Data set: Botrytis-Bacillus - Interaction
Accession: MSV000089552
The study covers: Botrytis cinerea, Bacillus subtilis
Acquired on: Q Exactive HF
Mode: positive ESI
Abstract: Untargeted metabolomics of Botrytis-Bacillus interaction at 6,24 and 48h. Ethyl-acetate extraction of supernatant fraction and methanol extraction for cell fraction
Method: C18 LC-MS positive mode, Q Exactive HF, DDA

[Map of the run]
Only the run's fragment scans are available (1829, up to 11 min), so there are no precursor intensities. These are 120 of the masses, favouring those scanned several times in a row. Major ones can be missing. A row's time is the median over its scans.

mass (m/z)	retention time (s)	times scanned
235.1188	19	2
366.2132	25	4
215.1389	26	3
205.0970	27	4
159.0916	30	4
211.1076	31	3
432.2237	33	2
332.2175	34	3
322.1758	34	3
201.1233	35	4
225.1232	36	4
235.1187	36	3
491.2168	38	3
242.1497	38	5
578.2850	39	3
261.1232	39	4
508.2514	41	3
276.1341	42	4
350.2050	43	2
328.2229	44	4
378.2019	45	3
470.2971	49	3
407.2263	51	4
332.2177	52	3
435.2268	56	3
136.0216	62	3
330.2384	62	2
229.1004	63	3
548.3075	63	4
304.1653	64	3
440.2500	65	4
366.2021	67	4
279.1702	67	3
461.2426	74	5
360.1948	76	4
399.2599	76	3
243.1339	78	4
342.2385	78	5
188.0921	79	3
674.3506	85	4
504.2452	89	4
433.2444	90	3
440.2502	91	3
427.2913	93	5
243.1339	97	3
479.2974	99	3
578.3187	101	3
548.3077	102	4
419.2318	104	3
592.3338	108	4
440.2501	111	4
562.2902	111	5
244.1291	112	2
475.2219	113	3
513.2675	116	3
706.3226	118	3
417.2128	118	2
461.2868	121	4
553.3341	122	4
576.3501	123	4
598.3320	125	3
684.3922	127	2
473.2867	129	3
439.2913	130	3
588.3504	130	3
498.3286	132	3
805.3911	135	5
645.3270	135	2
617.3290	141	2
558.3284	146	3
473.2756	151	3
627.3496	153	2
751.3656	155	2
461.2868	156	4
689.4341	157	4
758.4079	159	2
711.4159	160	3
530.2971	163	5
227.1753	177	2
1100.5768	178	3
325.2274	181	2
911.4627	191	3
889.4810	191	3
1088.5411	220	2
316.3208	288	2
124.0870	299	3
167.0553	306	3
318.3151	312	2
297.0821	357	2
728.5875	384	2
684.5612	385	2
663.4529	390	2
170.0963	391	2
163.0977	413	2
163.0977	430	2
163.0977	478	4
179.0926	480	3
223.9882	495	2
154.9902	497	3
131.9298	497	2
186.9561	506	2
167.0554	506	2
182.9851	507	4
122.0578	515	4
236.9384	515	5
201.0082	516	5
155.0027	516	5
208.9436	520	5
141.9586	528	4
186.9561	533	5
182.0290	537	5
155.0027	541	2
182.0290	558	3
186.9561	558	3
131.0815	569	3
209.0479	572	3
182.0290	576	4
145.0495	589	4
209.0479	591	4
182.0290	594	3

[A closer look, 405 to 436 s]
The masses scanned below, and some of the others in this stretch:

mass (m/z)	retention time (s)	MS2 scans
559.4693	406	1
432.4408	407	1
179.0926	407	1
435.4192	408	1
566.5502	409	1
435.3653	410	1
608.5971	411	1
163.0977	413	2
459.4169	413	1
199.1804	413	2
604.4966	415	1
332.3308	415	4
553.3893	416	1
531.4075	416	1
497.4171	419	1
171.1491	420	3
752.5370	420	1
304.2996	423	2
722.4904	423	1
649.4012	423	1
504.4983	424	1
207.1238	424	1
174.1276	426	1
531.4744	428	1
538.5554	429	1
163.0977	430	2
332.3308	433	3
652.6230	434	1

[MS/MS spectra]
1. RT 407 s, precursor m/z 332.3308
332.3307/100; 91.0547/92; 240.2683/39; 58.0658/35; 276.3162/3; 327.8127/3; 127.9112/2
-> [M]+ of C23H42N: Benzyl-dimethyl-tetradecylammonium, CCCCCCCCCCCCCC[N+](C)(C)Cc1ccccc1, or an isomer much like it. (p = 0.96). Class: Benzene and substituted derivatives.
Fragment ions:
  58.0658 C3H8N+
  91.0547 C7H7+
  240.2683 C16H34N+ loss of C7H8
  332.3307 precursor

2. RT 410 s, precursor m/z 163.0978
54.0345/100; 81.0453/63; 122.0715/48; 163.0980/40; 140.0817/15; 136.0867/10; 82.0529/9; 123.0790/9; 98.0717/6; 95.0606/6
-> Ion formula C8H11N4+; adduct and structure open. (p = 1.00).
Fragment ions:
  54.0345 C3H4N+ loss of C5H7N3
  81.0453 C4H5N2+ loss of C4H6N2
  95.0606 C5H7N2+ loss of C3H4N2
  98.0717 C4H8N3+ loss of C4H3N
  122.0715 C6H8N3+ loss of C2H3N
  136.0867 C7H10N3+ loss of HCN
  163.0980 precursor

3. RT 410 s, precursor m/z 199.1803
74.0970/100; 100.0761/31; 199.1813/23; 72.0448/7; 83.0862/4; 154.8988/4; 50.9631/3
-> C11H23N2O+; most likely C11H22N2O as [M+H]+. No structure assigned. (p = 0.96). Class: Organic carbonic acids and derivatives.
Ranked candidates for C11H22N2O [M+H]+:
  3-cyclohexyl-1,1-diethylurea, CCN(CC)C(=O)NC1CCCCC1 (20%)
  not listed (80%)
Fragment ions:
  72.0448 C3H6NO+ loss of C8H17N
  74.0970 C4H12N+ loss of C7H11NO
  83.0862 C6H11+ loss of C5H12N2O
  100.0761 C5H10NO+ loss of C6H13N
  199.1813 precursor

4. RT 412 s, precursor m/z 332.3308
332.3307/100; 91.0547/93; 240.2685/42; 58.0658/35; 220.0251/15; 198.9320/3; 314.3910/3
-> [M]+ of C23H42N: Benzyl-dimethyl-tetradecylammonium, CCCCCCCCCCCCCC[N+](C)(C)Cc1ccccc1, or an isomer much like it. (p = 0.95).
Fragment ions:
  58.0658 C3H8N+
  91.0547 C7H7+
  240.2685 C16H34N+ loss of C7H8
  332.3307 precursor

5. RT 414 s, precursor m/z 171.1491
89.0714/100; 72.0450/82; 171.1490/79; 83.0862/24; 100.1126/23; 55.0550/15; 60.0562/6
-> C9H19N2O+; most likely C9H18N2O as [M+H]+. No structure assigned. (p = 0.89).
Ranked candidates for C9H18N2O [M+H]+:
  3-Cyclohexyl-1,1-dimethylurea, CN(C)C(=O)NC1CCCCC1 (28%)
  not listed (72%)
Fragment ions:
  55.0550 C4H7+ loss of C5H12N2O
  72.0450 C3H6NO+ loss of C6H13N
  83.0862 C6H11+ loss of C3H8N2O
  89.0714 C3H9N2O+ loss of C6H10
  100.1126 C6H14N+ loss of C3H5NO
  171.1490 precursor

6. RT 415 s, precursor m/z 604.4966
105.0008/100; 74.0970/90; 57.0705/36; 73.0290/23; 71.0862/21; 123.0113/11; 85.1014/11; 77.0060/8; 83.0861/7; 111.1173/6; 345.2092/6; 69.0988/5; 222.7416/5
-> Best ion formula, uncertain: C34H70NO5S+. (p = 0.64).
Fragment ions:
  57.0705 C4H9+
  71.0862 C5H11+
  73.0290 C3H5O2+
  77.0060 C2H5OS+
  83.0861 C6H11+
  85.1014 C6H13+
  105.0008 C3H5O2S+
  111.1173 C8H15+
  123.0113 C3H7O3S+

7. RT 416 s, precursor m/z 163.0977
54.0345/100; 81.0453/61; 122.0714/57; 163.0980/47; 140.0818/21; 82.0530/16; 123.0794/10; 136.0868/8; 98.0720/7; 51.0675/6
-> Ion formula C8H11N4+; adduct and structure open. (p = 1.00).
Fragment ions:
  54.0345 C3H4N+ loss of C5H7N3
  81.0453 C4H5N2+ loss of C4H6N2
  98.0720 C4H8N3+ loss of C4H3N
  122.0714 C6H8N3+ loss of C2H3N
  123.0794 C6H9N3+•
  136.0868 C7H10N3+ loss of HCN
  163.0980 precursor

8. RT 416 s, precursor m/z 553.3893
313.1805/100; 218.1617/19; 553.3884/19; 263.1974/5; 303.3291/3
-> Likely CCCCCCCCCCCCOC(=O)CCSCCC(=O)OCCCCCCC(O)CCCCC or a close isomer (C30H58O5S, [M+Na]+). Another ion of the same compound would help confirm this. (p = 0.81).
Fragment ions:
  313.1805 C15H30NaO3S+
  553.3884 precursor

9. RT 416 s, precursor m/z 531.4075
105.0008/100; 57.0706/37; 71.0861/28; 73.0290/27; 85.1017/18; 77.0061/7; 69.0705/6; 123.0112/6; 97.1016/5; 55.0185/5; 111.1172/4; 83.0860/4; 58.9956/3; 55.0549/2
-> Appears at about the same time as scan 8, and the two masses fit one molecule, C30H58O5S, as [M+Na]+ there and [M+H]+ here. Likely CCCCCCCCCCCCOC(=O)CCSCCC(=O)OCCCCCCC(O)CCCCC or a close isomer (C30H58O5S, [M+H]+). (p = 0.87).
Fragment ions:
  55.0185 C3H3O+
  57.0706 C4H9+
  69.0705 C5H9+
  71.0861 C5H11+
  73.0290 C3H5O2+
  77.0061 C2H5OS+
  85.1017 C6H13+
  97.1016 C7H13+
  105.0008 C3H5O2S+
  123.0112 C3H7O3S+

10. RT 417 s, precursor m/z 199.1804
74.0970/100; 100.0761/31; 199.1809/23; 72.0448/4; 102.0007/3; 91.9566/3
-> C11H23N2O+; most likely C11H22N2O as [M+H]+. No structure assigned. (p = 0.95). Class: Organic carbonic acids and derivatives.
Ranked candidates for C11H22N2O [M+H]+:
  3-cyclohexyl-1,1-diethylurea, CCN(CC)C(=O)NC1CCCCC1 (20%)
  not listed (80%)
Fragment ions:
  72.0448 C3H6NO+ loss of C8H17N
  74.0970 C4H12N+ loss of C7H11NO
  100.0761 C5H10NO+ loss of C6H13N
  199.1809 precursor

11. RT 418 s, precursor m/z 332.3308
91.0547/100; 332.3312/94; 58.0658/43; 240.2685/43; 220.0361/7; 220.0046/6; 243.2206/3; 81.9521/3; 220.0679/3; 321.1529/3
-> [M]+ of C23H42N: Benzyl-dimethyl-tetradecylammonium, CCCCCCCCCCCCCC[N+](C)(C)Cc1ccccc1, or an isomer much like it. (p = 0.95).
Fragment ions:
  58.0658 C3H8N+
  91.0547 C7H7+
  240.2685 C16H34N+ loss of C7H8
  332.3312 precursor

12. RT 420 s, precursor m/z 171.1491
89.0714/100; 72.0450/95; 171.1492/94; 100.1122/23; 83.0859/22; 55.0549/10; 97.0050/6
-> C9H19N2O+; most likely C9H18N2O as [M+H]+. No structure assigned. (p = 0.89).
Ranked candidates for C9H18N2O [M+H]+:
  3-Cyclohexyl-1,1-dimethylurea, CN(C)C(=O)NC1CCCCC1 (28%)
  not listed (72%)
Fragment ions:
  55.0549 C4H7+ loss of C5H12N2O
  72.0450 C3H6NO+ loss of C6H13N
  83.0859 C6H11+ loss of C3H8N2O
  89.0714 C3H9N2O+ loss of C6H10
  100.1122 C6H14N+ loss of C3H5NO
  171.1492 precursor

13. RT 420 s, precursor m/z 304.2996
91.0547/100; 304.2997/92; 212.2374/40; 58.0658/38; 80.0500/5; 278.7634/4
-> [M]+ of C21H38N: Benzododecinium, CCCCCCCCCCCC[N+](C)(C)Cc1ccccc1, or an isomer much like it. (p = 0.97).
Fragment ions:
  58.0658 C3H8N+
  80.0500 C5H6N+
  91.0547 C7H7+
  212.2374 C14H30N+ loss of C7H8
  304.2997 precursor

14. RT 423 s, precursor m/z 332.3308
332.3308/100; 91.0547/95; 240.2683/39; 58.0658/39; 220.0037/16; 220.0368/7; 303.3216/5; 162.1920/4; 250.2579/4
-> [M]+ of C23H42N: Benzyl-dimethyl-tetradecylammonium, CCCCCCCCCCCCCC[N+](C)(C)Cc1ccccc1, or an isomer much like it. (p = 0.94). Class: Benzene and substituted derivatives.
Fragment ions:
  58.0658 C3H8N+
  91.0547 C7H7+
  240.2683 C16H34N+ loss of C7H8
  332.3308 precursor

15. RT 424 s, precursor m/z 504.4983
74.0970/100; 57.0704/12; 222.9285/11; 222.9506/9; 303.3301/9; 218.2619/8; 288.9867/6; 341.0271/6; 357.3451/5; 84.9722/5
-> Fragments with one fitting formula: 74.0970 C4H12N+, 57.0704 C4H9+.

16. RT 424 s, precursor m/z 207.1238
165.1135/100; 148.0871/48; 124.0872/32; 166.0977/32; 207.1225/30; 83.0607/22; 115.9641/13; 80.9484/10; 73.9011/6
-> Ion formula C10H15N4O+; adduct and structure open. (p = 1.00).
Fragment ions:
  83.0607 C4H7N2+ loss of C6H8N2O
  124.0872 C6H10N3+ loss of C4H5NO
  148.0871 C8H10N3+ loss of C2H5NO
  165.1135 C8H13N4+ loss of C2H2O
  166.0977 C8H12N3O+ loss of C2H3N
  207.1225 precursor

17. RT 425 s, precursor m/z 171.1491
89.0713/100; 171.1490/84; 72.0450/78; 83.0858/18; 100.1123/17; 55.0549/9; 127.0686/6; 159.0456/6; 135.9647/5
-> C9H19N2O+; most likely C9H18N2O as [M+H]+. No structure assigned. (p = 0.89).
Ranked candidates for C9H18N2O [M+H]+:
  3-Cyclohexyl-1,1-dimethylurea, CN(C)C(=O)NC1CCCCC1 (28%)
  not listed (72%)
Fragment ions:
  55.0549 C4H7+ loss of C5H12N2O
  72.0450 C3H6NO+ loss of C6H13N
  83.0858 C6H11+ loss of C3H8N2O
  89.0713 C3H9N2O+ loss of C6H10
  100.1123 C6H14N+ loss of C3H5NO
  171.1490 precursor

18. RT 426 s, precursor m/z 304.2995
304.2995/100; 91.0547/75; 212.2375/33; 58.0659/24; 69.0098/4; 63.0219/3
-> [M]+ of C21H38N: Benzododecinium, CCCCCCCCCCCC[N+](C)(C)Cc1ccccc1, or an isomer much like it. (p = 0.97).
Fragment ions:
  58.0659 C3H8N+
  91.0547 C7H7+
  212.2375 C14H30N+ loss of C7H8
  304.2995 precursor

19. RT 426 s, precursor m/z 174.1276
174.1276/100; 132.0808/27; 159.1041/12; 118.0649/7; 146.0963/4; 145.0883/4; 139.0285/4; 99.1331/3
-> [M+H]+ of C12H15N, probably 2,2,4-Trimethyl-1,2-dihydroquinoline, CC1=CC(C)(C)Nc2ccccc21. (p = 0.84). Class: Quinolines and derivatives.
Ranked candidates for C12H15N [M+H]+:
  2,2,4-Trimethyl-1,2-dihydroquinoline, CC1=CC(C)(C)Nc2ccccc21 (84%)
  not listed (16%)
Fragment ions:
  118.0649 C8H8N+ loss of C4H8
  132.0808 C9H10N+ loss of C3H6
  145.0883 C10H11N+•
  146.0963 C10H12N+ loss of C2H4
  159.1041 C11H13N+•
  174.1276 precursor

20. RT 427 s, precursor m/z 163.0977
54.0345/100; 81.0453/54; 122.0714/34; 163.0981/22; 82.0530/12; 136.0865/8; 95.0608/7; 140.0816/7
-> Ion formula C8H11N4+; adduct and structure open. (p = 1.00).
Fragment ions:
  54.0345 C3H4N+ loss of C5H7N3
  81.0453 C4H5N2+ loss of C4H6N2
  95.0608 C5H7N2+ loss of C3H4N2
  122.0714 C6H8N3+ loss of C2H3N
  136.0865 C7H10N3+ loss of HCN
  163.0981 precursor

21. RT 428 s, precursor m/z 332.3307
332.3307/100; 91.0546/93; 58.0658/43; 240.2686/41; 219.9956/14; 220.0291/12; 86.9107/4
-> [M]+ of C23H42N: Benzyl-dimethyl-tetradecylammonium, CCCCCCCCCCCCCC[N+](C)(C)Cc1ccccc1, or an isomer much like it. (p = 0.95).
Fragment ions:
  58.0658 C3H8N+
  91.0546 C7H7+
  240.2686 C16H34N+ loss of C7H8
  332.3307 precursor

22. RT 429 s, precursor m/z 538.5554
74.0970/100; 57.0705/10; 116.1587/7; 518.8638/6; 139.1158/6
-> Ion formula C35H72NO2+; adduct and structure open. (p = 0.94).
Fragment ions:
  57.0705 C4H9+

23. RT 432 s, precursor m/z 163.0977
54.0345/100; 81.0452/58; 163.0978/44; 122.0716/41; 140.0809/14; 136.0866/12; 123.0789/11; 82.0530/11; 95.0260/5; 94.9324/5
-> Ion formula C8H11N4+; adduct and structure open. (p = 1.00).
Fragment ions:
  54.0345 C3H4N+ loss of C5H7N3
  81.0452 C4H5N2+ loss of C4H6N2
  122.0716 C6H8N3+ loss of C2H3N
  123.0789 C6H9N3+•
  136.0866 C7H10N3+ loss of HCN
  163.0978 precursor

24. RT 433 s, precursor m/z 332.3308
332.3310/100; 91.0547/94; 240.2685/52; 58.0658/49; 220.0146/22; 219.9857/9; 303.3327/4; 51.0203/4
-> [M]+ of C23H42N: Benzyl-dimethyl-tetradecylammonium, CCCCCCCCCCCCCC[N+](C)(C)Cc1ccccc1, or an isomer much like it. (p = 0.94).
Fragment ions:
  58.0658 C3H8N+
  91.0547 C7H7+
  240.2685 C16H34N+ loss of C7H8
  332.3310 precursor

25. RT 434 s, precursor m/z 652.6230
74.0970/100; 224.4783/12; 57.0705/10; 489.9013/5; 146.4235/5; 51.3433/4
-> Ion formula C41H82NO4+; adduct and structure open. (p = 0.94).
Fragment ions:
  57.0705 C4H9+

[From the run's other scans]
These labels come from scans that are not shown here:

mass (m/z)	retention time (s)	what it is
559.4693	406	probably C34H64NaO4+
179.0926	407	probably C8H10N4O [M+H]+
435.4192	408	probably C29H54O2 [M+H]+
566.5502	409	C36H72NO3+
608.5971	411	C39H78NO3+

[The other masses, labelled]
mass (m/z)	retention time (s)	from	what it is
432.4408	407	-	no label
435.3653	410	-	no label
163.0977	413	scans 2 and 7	C8H11N4+
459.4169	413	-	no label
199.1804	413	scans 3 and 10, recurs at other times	probably C11H22N2O [M+H]+ (perhaps background, or a peak's tail)
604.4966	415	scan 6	tentatively C34H70NO5S+
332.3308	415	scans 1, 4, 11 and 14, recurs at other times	Benzyl-dimethyl-tetradecylammonium or an isomer, C23H42N [M]+, usually a lab contaminant (perhaps background, or a peak's tail)
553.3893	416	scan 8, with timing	probably [M+Na]+ of the molecule that gives 531.4075 (likely CCCCCCCCCCCCOC(=O)CCSCCC(=O)OCCCCCCC(O)CCCCC or an isomer), usually a lab contaminant
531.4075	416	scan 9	likely CCCCCCCCCCCCOC(=O)CCSCCC(=O)OCCCCCCC(O)CCCCC or an isomer, C30H58O5S [M+H]+, usually a lab contaminant
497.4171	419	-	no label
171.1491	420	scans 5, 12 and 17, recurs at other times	probably C9H18N2O [M+H]+ (perhaps background, or a peak's tail)
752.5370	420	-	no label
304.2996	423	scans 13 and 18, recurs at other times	Benzododecinium or an isomer, C21H38N [M]+, usually a lab contaminant (perhaps background, or a peak's tail)
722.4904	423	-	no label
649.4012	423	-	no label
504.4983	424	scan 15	no label
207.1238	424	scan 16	C10H15N4O+
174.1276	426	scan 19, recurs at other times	likely 2,2,4-Trimethyl-1,2-dihydroquinoline, C12H15N [M+H]+, usually a lab contaminant (perhaps background, or a peak's tail)
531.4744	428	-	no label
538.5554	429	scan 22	C35H72NO2+
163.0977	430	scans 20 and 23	C8H11N4+
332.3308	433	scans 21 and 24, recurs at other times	Benzyl-dimethyl-tetradecylammonium or an isomer, C23H42N [M]+, usually a lab contaminant (perhaps background, or a peak's tail)
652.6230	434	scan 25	C41H82NO4+

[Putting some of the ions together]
- At 416 s, 2 masses probably come from one molecule, likely CCCCCCCCCCCCOC(=O)CCSCCC(=O)OCCCCCCC(O)CCCCC or an isomer (C30H58O5S), usually a lab contaminant: 531.4075 [M+H]+ and 553.3893 [M+Na]+.